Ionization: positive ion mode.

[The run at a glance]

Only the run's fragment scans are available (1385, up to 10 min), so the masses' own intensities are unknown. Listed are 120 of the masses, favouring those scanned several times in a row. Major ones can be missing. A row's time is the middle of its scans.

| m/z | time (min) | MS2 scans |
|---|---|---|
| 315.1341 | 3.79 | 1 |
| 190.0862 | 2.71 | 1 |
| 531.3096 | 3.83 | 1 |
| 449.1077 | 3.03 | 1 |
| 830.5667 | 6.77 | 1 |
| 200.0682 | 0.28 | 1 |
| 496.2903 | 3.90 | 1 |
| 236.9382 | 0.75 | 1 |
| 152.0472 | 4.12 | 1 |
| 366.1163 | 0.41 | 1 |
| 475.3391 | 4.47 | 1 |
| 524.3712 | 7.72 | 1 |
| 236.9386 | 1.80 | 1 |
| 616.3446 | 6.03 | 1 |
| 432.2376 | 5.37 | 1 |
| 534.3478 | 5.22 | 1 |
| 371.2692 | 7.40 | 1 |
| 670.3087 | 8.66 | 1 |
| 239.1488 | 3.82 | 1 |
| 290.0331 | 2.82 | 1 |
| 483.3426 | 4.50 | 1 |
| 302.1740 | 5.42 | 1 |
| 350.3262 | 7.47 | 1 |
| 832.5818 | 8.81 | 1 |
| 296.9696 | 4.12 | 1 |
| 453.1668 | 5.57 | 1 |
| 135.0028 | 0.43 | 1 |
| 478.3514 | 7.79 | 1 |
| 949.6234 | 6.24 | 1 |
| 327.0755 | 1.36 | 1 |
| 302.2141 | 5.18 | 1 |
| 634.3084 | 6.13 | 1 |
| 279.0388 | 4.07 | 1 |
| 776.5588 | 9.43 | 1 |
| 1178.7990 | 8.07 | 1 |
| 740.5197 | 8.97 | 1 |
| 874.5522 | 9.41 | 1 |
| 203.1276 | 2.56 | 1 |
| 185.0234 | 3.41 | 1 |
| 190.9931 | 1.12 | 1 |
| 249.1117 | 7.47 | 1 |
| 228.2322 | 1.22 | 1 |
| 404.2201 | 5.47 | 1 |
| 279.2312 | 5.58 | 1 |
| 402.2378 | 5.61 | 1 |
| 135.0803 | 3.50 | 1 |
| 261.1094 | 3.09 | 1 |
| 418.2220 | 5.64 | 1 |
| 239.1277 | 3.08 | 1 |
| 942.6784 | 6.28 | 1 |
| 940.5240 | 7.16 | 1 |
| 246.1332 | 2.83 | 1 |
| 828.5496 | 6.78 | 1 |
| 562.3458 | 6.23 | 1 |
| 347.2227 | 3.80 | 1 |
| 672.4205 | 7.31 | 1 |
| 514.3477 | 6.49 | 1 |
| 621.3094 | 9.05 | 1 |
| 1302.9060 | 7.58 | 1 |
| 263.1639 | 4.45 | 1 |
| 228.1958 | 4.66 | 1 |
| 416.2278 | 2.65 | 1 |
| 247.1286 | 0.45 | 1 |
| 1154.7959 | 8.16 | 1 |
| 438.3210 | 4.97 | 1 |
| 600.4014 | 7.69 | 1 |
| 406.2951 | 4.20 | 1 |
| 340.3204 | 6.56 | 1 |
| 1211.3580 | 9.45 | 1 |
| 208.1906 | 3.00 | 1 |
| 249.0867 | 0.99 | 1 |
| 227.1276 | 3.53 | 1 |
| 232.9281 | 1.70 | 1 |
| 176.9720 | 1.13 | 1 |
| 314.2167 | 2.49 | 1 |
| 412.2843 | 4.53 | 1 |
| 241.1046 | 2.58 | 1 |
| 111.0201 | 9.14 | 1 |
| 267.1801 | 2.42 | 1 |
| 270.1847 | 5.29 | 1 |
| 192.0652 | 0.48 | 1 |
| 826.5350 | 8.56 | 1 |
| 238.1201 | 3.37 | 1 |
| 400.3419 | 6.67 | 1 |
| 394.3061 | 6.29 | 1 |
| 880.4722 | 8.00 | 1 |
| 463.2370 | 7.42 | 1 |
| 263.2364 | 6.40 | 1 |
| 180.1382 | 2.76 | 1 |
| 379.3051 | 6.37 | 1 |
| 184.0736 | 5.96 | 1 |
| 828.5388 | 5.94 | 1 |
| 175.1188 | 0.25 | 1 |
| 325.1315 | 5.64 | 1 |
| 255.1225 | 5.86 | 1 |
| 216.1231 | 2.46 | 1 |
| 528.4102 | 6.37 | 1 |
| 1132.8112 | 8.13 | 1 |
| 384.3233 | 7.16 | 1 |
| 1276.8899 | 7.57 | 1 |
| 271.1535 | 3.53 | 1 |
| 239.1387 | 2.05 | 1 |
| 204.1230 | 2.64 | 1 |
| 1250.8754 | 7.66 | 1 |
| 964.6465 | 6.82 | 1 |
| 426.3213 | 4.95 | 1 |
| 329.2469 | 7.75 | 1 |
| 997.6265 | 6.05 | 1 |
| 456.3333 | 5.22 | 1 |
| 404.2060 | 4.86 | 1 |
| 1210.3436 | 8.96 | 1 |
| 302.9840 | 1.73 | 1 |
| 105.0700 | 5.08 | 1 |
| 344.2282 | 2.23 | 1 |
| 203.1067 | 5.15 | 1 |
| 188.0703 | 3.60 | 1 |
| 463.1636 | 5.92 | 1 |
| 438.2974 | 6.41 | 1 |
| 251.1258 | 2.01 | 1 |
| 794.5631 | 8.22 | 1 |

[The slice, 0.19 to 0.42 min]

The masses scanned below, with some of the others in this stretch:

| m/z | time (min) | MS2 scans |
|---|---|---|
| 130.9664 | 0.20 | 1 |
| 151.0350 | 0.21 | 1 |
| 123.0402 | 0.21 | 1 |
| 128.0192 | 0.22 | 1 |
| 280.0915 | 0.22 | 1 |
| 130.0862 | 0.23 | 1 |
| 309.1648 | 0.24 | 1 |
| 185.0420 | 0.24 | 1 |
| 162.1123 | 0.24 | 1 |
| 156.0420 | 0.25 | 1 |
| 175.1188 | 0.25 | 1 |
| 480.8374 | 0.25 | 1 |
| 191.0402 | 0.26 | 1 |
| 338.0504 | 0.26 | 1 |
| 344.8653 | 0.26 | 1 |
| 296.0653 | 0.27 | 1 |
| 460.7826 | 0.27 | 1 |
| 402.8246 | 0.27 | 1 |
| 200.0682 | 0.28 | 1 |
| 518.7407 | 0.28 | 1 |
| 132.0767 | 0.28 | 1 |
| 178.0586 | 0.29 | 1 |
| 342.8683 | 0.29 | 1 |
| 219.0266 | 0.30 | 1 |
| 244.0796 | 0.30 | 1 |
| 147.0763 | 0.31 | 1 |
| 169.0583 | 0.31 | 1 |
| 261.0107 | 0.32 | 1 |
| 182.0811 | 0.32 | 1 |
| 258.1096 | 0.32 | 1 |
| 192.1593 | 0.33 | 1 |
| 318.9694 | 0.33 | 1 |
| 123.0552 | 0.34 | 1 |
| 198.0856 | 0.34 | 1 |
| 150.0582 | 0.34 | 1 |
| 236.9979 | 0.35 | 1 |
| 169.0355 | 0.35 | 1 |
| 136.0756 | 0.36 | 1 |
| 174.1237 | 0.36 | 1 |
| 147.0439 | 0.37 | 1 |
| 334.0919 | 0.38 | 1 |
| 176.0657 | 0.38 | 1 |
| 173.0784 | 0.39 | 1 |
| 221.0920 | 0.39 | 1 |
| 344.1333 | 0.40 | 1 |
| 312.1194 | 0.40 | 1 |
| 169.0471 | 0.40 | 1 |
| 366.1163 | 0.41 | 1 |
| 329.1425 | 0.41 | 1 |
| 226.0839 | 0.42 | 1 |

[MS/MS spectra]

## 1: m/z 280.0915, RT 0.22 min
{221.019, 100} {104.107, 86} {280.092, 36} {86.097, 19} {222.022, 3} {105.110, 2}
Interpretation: Best structure, with high confidence: Glycero-3-phosphocholine, C[N+](C)(C)CCOP(=O)([O-])OCC(O)CO (C8H20NO6P, [M+Na]+). Estimated probability 0.98.
Possible structures for C8H20NO6P [M+Na]+ (probability): Glycero-3-phosphocholine, C[N+](C)(C)CCOP(=O)([O-])OCC(O)CO (0.98) | other (0.02)
Peak formulas, by exact mass: m/z 280.092 C8H20NNaO6P+ precursor | m/z 221.019 C5H11NaO6P+ | m/z 104.107 C5H14NO+ choline | m/z 86.097 C5H12N+

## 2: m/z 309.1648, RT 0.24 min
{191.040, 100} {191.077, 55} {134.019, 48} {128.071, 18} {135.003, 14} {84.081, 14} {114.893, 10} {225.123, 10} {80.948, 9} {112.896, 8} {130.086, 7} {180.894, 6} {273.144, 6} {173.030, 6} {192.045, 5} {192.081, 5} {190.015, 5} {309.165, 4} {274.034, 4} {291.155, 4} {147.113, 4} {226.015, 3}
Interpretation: Composition C12H25N2O7+; not identified further. A better scan would help confirm this. Much of the strong signal is not assigned to this ion.

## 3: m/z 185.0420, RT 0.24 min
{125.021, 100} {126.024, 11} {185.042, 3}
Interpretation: Likely formula C6H10O5 ([M+Na]+, ion C6H10NaO5+). Estimated probability 0.76.
Possible structures for C6H10O5 [M+Na]+ (probability): Meglutol, CC(O)(CC(=O)O)CC(=O)O (0.18) | (1-acetyloxy-1-hydroxyethyl) acetate, CC(=O)OC(C)(O)OC(C)=O (0.10) | other (0.72)
Peak formulas, by exact mass: m/z 185.042 C6H10NaO5+ precursor | m/z 125.021 C4H6NaO3+

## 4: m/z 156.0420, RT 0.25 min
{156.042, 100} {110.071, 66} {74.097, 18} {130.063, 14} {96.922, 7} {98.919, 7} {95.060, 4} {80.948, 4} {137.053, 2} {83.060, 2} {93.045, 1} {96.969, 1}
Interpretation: Reads as inorganic or metal-containing ion. A better scan would help confirm this. Estimated probability 0.78.

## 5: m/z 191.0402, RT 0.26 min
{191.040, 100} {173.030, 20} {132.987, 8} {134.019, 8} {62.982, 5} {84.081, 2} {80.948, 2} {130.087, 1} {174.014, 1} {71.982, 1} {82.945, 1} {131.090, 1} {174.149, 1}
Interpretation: Losses from the precursor: H2O to 173.030.

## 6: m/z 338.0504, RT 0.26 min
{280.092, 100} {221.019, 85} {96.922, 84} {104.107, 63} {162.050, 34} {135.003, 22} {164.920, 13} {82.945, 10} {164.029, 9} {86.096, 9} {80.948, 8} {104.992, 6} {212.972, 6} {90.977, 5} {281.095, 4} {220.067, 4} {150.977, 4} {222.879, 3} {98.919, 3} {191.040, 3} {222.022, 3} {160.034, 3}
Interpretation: Small ions: 104.107 C5H14NO+, 86.096 C5H12N+. Often a marker: 104.107 (choline); isomers are possible.

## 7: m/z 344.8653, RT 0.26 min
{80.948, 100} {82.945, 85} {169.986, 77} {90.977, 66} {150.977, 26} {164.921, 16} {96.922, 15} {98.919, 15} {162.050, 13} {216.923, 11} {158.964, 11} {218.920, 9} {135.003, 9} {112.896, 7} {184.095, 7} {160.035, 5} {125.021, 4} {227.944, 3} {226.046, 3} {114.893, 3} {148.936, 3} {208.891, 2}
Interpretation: Reads as inorganic or metal-containing ion. Estimated probability 0.80.

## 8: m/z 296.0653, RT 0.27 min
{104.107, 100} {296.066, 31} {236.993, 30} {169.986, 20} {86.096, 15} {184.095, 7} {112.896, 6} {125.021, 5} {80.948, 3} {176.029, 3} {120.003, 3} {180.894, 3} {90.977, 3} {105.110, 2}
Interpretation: Appears at about the same time as scan 1, and the two masses fit one molecule, C8H20NO6P, as [M+Na]+ there and [M+K]+ here. Likely Glycero-3-phosphocholine, C[N+](C)(C)CCOP(=O)([O-])OCC(O)CO (C8H20NO6P, [M+K]+). Estimated probability 0.80.
Possible structures for C8H20NO6P [M+K]+ (probability): Glycero-3-phosphocholine, C[N+](C)(C)CCOP(=O)([O-])OCC(O)CO (0.80) | other (0.20)
Peak formulas, by exact mass: m/z 296.066 C8H20KNO6P+ precursor | m/z 236.993 C5H11KO6P+ | m/z 104.107 C5H14NO+ choline | m/z 86.096 C5H12N+

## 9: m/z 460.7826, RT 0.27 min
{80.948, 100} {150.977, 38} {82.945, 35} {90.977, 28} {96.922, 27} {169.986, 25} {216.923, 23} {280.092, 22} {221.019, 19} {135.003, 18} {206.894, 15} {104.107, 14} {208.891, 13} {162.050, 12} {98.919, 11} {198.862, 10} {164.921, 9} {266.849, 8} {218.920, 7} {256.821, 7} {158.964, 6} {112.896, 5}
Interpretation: Reads as inorganic or metal-containing ion. Estimated probability 0.80.

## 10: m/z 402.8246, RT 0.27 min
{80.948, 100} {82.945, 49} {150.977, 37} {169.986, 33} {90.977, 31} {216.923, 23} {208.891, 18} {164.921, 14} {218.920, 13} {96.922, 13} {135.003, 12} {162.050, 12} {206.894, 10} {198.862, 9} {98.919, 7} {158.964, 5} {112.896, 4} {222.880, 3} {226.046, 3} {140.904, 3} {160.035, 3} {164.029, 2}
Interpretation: Reads as inorganic or metal-containing ion. Estimated probability 0.80.

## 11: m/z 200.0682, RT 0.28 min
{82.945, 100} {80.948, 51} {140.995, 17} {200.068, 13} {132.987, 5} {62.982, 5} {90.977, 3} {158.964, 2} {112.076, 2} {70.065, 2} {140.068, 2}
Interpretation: Composition C7H15KNO3+; not identified further. This ion alone may not settle the call. Much of the strong signal is not assigned to this ion.

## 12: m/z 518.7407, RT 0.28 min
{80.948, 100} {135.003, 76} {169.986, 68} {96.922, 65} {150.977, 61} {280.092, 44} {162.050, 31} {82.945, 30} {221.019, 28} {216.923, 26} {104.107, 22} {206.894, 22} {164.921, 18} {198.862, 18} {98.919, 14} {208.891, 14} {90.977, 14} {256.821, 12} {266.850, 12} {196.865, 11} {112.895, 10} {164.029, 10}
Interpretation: Reads as inorganic or metal-containing ion. Estimated probability 0.80.

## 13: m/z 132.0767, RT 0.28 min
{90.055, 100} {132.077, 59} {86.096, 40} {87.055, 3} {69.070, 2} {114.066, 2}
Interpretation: Likely Creatine, CN(CC(=O)O)C(=N)N (C4H9N3O2, [M+H]+). Estimated probability 0.89. Class: Carboxylic acids and derivatives.
Possible structures for C4H9N3O2 [M+H]+ (probability): Creatine, CN(CC(=O)O)C(=N)N (0.89) | other (0.11)
Peak formulas, by exact mass: m/z 132.077 C4H10N3O2+ precursor | m/z 90.055 C3H8NO2+

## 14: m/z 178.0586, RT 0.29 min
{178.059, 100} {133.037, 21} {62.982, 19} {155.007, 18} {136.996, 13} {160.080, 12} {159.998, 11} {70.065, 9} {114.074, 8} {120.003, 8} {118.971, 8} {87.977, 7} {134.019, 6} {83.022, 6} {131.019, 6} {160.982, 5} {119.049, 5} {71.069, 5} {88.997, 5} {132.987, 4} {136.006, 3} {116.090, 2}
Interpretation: Likely histidine, NC(Cc1c[nH]cn1)C(=O)O (C6H9N3O2, [M+Na]+).

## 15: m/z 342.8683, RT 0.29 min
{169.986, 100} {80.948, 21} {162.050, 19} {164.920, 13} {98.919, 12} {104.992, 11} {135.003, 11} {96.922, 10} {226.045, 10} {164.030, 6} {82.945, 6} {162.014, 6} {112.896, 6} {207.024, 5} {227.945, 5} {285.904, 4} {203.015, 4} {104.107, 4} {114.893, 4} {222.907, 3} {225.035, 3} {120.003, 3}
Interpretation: Reads as inorganic or metal-containing ion. A better scan would help confirm this. Estimated probability 0.78.

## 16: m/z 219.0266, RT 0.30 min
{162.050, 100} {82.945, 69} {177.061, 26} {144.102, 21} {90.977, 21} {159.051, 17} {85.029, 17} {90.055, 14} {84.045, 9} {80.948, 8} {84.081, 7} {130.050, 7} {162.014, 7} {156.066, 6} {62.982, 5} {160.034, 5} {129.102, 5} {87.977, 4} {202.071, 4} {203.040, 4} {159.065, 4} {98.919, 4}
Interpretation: Small ions: 130.050 C5H8NO3+, 90.055 C3H8NO2+, 85.029 C4H5O2+, 84.045 C4H6NO+.

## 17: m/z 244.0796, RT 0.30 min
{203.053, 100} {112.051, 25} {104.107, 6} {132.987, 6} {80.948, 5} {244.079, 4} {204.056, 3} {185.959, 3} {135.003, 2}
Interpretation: Likely formula C8H15NO6 ([M+Na]+, ion C8H15NNaO6+). Estimated probability 0.91. Class: Organooxygen compounds. A better scan would help confirm this.
Possible structures for C8H15NO6 [M+Na]+ (probability): N-acetylglucosamine, CC(=O)NC1C(O)OC(CO)C(O)C1O (0.05) | N#CCC(O)C(O)C(O)C(O)C(O)CO (in silico) (0.04) | N-Acetyl-D-Mannosamine, CC(=O)NC(C=O)C(O)C(O)C(O)CO (0.04) | 2-ethanimidoyl-6-(hydroxymethyl)oxane-2,3,4,5-tetrol, CC(=N)C1(O)OC(CO)C(O)C(O)C1O (0.03) | other (0.84)
Peak formulas, by exact mass: m/z 244.079 C8H15NNaO6+ precursor | m/z 203.053 C6H12NaO6+ | m/z 104.107 C5H14NO+

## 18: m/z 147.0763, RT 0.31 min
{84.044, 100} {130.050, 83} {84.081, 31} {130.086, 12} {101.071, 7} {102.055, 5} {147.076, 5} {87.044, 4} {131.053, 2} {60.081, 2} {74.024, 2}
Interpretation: Glutamine, C5H10N2O3, [M+H]+, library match (level 2). SMILES N=C(O)CCC(N)C(=O)O. Class: Carboxylic acids and derivatives.
Peak formulas, by exact mass: m/z 147.076 C5H11N2O3+ precursor | m/z 130.050 C5H8NO3+ | m/z 102.055 C4H8NO2+ | m/z 101.071 C4H9N2O+ | m/z 84.044 C4H6NO+

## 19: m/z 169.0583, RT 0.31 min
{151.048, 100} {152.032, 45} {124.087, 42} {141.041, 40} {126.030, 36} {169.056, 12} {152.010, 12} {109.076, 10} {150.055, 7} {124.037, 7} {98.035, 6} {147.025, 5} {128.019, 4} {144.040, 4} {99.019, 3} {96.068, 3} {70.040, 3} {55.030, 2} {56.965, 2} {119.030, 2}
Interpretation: Appears at about the same time as scan 18, and together they fit one molecule, C5H10N2O3, as [M+H]+ there and [M+Na]+ here. Likely Glutamine, NC(=O)CCC(N)C(=O)O (C5H10N2O3, [M+Na]+). Estimated probability 0.81. Class: Carboxylic acids and derivatives.
Possible structures for C5H10N2O3 [M+Na]+ (probability): Glutamine, NC(=O)CCC(N)C(=O)O (0.81) | other (0.19)
Peak formulas, by exact mass: m/z 169.056 C5H10N2NaO3+ precursor | m/z 152.032 C5H7NNaO3+ | m/z 151.048 C5H8N2NaO2+ | m/z 124.037 C4H7NNaO2+

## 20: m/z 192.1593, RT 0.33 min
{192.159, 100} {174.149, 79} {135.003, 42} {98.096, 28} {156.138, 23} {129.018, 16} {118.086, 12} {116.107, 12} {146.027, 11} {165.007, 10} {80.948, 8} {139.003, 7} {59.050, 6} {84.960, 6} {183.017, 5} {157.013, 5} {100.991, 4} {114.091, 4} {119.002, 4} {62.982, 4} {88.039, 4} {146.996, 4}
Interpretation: [M+H]+ of C9H21NO3; best candidate, uncertain: Triisopropanolamine, CC(O)CN(CC(C)O)CC(C)O. Estimated probability 0.59.
Possible structures for C9H21NO3 [M+H]+ (probability): Triisopropanolamine, CC(O)CN(CC(C)O)CC(C)O (0.59) | other (0.41)
Peak formulas, by exact mass: m/z 192.159 C9H22NO3+ precursor | m/z 174.149 C9H20NO2+ | m/z 156.138 C9H18NO+ | m/z 118.086 C5H12NO2+ | m/z 116.107 C6H14NO+ | m/z 114.091 C6H12NO+ | m/z 98.096 C6H12N+ | m/z 88.039 C3H6NO2+ | m/z 59.050 C3H7O+

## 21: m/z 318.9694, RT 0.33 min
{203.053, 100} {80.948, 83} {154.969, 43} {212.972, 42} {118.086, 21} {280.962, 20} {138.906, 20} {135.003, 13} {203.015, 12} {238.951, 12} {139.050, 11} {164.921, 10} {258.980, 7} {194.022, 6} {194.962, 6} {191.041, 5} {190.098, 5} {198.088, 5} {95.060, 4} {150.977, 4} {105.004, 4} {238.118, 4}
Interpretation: Losses from the precursor: C6H12O6 to 138.906. Small ions: 118.086 C5H12NO2+.

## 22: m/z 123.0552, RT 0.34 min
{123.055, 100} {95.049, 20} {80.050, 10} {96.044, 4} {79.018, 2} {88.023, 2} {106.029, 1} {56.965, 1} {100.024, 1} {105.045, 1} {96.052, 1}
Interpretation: Composition C6H7N2O+; not identified further.

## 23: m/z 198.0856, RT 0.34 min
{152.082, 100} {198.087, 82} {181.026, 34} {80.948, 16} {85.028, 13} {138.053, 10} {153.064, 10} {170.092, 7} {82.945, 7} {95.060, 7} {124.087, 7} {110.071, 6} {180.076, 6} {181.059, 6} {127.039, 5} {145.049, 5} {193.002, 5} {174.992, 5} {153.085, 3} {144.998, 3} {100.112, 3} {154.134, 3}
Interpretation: Likely formula C8H11N3O3 ([M+H]+, ion C8H12N3O3+). Estimated probability 0.73.
Peak formulas, by exact mass: m/z 198.087 C8H12N3O3+ precursor | m/z 180.076 C8H10N3O2+ | m/z 170.092 C7H12N3O2+ | m/z 152.082 C7H10N3O+ | m/z 127.039 C6H7O3+ | m/z 124.087 C6H10N3+ | m/z 110.071 C5H8N3+ | m/z 95.060 C5H7N2+ | m/z 85.028 C4H5O2+

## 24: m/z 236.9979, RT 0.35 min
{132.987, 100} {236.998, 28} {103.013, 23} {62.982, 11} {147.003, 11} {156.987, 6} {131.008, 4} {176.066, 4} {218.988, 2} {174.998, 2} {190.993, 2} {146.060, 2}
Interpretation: Candidate ion formulas, none certain: C7H10O5PS+, score 0.10.

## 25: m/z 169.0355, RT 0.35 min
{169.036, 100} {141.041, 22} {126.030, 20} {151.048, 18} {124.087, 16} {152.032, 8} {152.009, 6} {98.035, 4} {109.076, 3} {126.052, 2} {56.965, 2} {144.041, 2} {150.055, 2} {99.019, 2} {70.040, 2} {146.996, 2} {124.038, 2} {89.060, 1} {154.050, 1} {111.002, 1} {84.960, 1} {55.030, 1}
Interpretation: Likely Uric acid, O=c1[nH]c(=O)c2[nH]c(O)nc2[nH]1 (C5H4N4O3, [M+H]+). Estimated probability 0.76. Class: Imidazopyrimidines.
Possible structures for C5H4N4O3 [M+H]+ (probability): Uric acid, O=c1[nH]c(=O)c2[nH]c(O)nc2[nH]1 (0.76) | 2,4-dihydro-1H-pyrazolo[4,3-d]pyrimidine-3,5,7-trione, O=c1[nH]c(=O)c2[nH][nH]c(=O)c2[nH]1 (0.05) | other (0.19)
Peak formulas, by exact mass: m/z 169.036 C5H5N4O3+ precursor | m/z 152.032 C5H4N4O2+• | m/z 141.041 C4H5N4O2+ | m/z 126.030 C4H4N3O2+ | m/z 99.019 C3H3N2O2+ | m/z 98.035 C3H4N3O+ | m/z 55.030 C2H3N2+

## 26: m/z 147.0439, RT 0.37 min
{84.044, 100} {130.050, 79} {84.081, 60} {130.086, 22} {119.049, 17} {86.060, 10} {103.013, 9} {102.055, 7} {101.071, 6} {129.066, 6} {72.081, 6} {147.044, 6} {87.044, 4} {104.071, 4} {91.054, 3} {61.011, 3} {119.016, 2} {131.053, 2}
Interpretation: Losses from the precursor: CO to 119.049. Small ions: 86.060 C4H8NO+, 84.081 C5H10N+, 84.044 C4H6NO+, 72.081 C4H10N+. Often a marker: 84.081 (lysine or pipecolate immonium), 84.044 (glutamate or glutamine fragment); isomers are possible.

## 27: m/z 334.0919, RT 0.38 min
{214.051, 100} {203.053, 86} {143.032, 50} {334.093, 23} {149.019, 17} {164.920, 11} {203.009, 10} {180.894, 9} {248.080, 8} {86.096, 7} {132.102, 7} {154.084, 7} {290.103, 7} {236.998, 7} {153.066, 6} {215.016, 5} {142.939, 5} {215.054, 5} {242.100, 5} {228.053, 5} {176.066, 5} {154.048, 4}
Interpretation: Likely formula C11H21NO7S ([M+Na]+, ion C11H21NNaO7S+). Estimated probability 0.85. Class: Carboxylic acids and derivatives.
Possible structures for C11H21NO7S [M+Na]+ (probability): CSCCC(NC(C=O)C(O)C(O)C(O)CO)C(=O)O (in silico) (0.12) | other (0.88)
Peak formulas, by exact mass: m/z 334.093 C11H21NNaO7S+ precursor | m/z 290.103 C10H21NNaO5S+ | m/z 242.100 C9H17NNaO5+ | m/z 228.053 C6H14NO6S+ | m/z 215.016 C6H8NaO7+ | m/z 214.051 C7H13NNaO3S+ | m/z 203.053 C6H12NaO6+ | m/z 154.084 C6H13NNaO2+ | m/z 154.048 C5H9NNaO3+ | m/z 143.032 C4H8NaO4+ | m/z 132.102 C6H14NO2+ | m/z 86.096 C5H12N+

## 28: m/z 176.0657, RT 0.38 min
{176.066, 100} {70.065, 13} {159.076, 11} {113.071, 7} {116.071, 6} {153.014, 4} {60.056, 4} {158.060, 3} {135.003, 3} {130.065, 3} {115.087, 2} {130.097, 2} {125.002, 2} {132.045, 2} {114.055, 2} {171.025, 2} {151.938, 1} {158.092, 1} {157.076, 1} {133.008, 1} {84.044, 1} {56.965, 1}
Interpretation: Small ions: 113.071 C5H9N2O+.

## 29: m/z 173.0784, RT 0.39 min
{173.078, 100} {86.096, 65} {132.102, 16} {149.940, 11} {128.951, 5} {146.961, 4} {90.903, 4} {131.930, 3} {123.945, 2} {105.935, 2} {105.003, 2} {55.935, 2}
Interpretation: Reads as inorganic or metal-containing ion. A better scan would help confirm this. Estimated probability 0.78.

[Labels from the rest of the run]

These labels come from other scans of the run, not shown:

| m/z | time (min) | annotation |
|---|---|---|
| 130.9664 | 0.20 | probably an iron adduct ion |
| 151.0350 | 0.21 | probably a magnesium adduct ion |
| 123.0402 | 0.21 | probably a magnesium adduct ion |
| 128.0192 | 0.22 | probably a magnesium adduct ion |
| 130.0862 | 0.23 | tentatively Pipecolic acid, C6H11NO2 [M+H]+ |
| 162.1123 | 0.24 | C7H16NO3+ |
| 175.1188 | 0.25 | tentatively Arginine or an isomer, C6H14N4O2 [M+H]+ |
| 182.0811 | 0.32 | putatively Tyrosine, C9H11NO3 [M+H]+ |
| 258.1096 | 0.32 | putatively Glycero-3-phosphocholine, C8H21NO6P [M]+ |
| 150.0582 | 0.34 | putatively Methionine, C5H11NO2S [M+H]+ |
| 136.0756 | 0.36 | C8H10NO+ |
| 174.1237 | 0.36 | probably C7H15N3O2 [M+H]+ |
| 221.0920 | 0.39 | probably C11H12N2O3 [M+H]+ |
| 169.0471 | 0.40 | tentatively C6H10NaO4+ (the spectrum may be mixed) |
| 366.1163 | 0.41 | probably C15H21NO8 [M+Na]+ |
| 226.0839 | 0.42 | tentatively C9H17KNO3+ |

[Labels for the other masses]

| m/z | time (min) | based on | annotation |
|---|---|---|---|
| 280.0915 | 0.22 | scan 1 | Glycero-3-phosphocholine, C8H20NO6P [M+Na]+ |
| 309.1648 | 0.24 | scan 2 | probably C12H25N2O7+ (the spectrum may be mixed) |
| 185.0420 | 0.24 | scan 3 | probably C6H10O5 [M+Na]+ |
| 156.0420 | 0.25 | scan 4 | probably an inorganic or metal-containing ion |
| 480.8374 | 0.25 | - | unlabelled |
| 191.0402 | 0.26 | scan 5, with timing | probably [M+2Na-H]+ of the molecule that gives 147.0763 (putatively Glutamine) |
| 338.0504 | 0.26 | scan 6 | unlabelled |
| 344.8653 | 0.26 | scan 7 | probably an inorganic or metal-containing ion |
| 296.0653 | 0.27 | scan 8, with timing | probably [M+K]+ of the molecule that gives 280.0915 (Glycero-3-phosphocholine) |
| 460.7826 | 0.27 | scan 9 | probably an inorganic or metal-containing ion |
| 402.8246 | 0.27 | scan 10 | probably an inorganic or metal-containing ion |
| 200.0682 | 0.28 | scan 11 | probably C7H15KNO3+ (the spectrum may be mixed) |
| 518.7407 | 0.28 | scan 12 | probably an inorganic or metal-containing ion |
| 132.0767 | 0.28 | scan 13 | likely Creatine, C4H9N3O2 [M+H]+ |
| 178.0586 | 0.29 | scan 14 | likely histidine, C6H9N3O2 [M+Na]+ |
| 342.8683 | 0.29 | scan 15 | probably an inorganic or metal-containing ion |
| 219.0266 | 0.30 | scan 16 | unlabelled |
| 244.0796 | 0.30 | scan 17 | probably C8H15NO6 [M+Na]+ |
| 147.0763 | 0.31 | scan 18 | putatively Glutamine, C5H10N2O3 [M+H]+ |
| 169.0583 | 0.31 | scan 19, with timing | probably [M+Na]+ of the molecule that gives 147.0763 (putatively Glutamine) |
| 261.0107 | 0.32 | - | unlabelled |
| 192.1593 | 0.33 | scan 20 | tentatively Triisopropanolamine, C9H21NO3 [M+H]+, usually a lab contaminant |
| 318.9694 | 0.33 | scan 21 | unlabelled |
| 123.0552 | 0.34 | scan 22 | probably C6H7N2O+ |
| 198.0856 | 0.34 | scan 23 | probably C8H11N3O3 [M+H]+ |
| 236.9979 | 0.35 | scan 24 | unlabelled |
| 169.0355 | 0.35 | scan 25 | likely Uric acid, C5H4N4O3 [M+H]+ |
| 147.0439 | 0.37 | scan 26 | unlabelled |
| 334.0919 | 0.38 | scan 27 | probably C11H21NO7S [M+Na]+ |
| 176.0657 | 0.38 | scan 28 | unlabelled |
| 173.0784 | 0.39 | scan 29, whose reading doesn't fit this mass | unlabelled |
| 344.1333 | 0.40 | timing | probably [M+H]+ of the molecule that gives 366.1163 (C15H21NO8) |
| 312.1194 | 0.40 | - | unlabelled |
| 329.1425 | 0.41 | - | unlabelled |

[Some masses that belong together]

- At 0.22 min, 2 masses probably come from one molecule, Glycero-3-phosphocholine (C8H20NO6P): 280.0915 [M+Na]+ and 296.0653 [M+K]+.
- At 0.31 min, 3 masses probably come from one molecule, putatively Glutamine (C5H10N2O3): 147.0763 [M+H]+, 169.0583 [M+Na]+ and 191.0402 [M+2Na-H]+.
- At 0.41 min, 2 masses probably come from one molecule, C15H21NO8: 366.1163 [M+Na]+ and 344.1333 [M+H]+.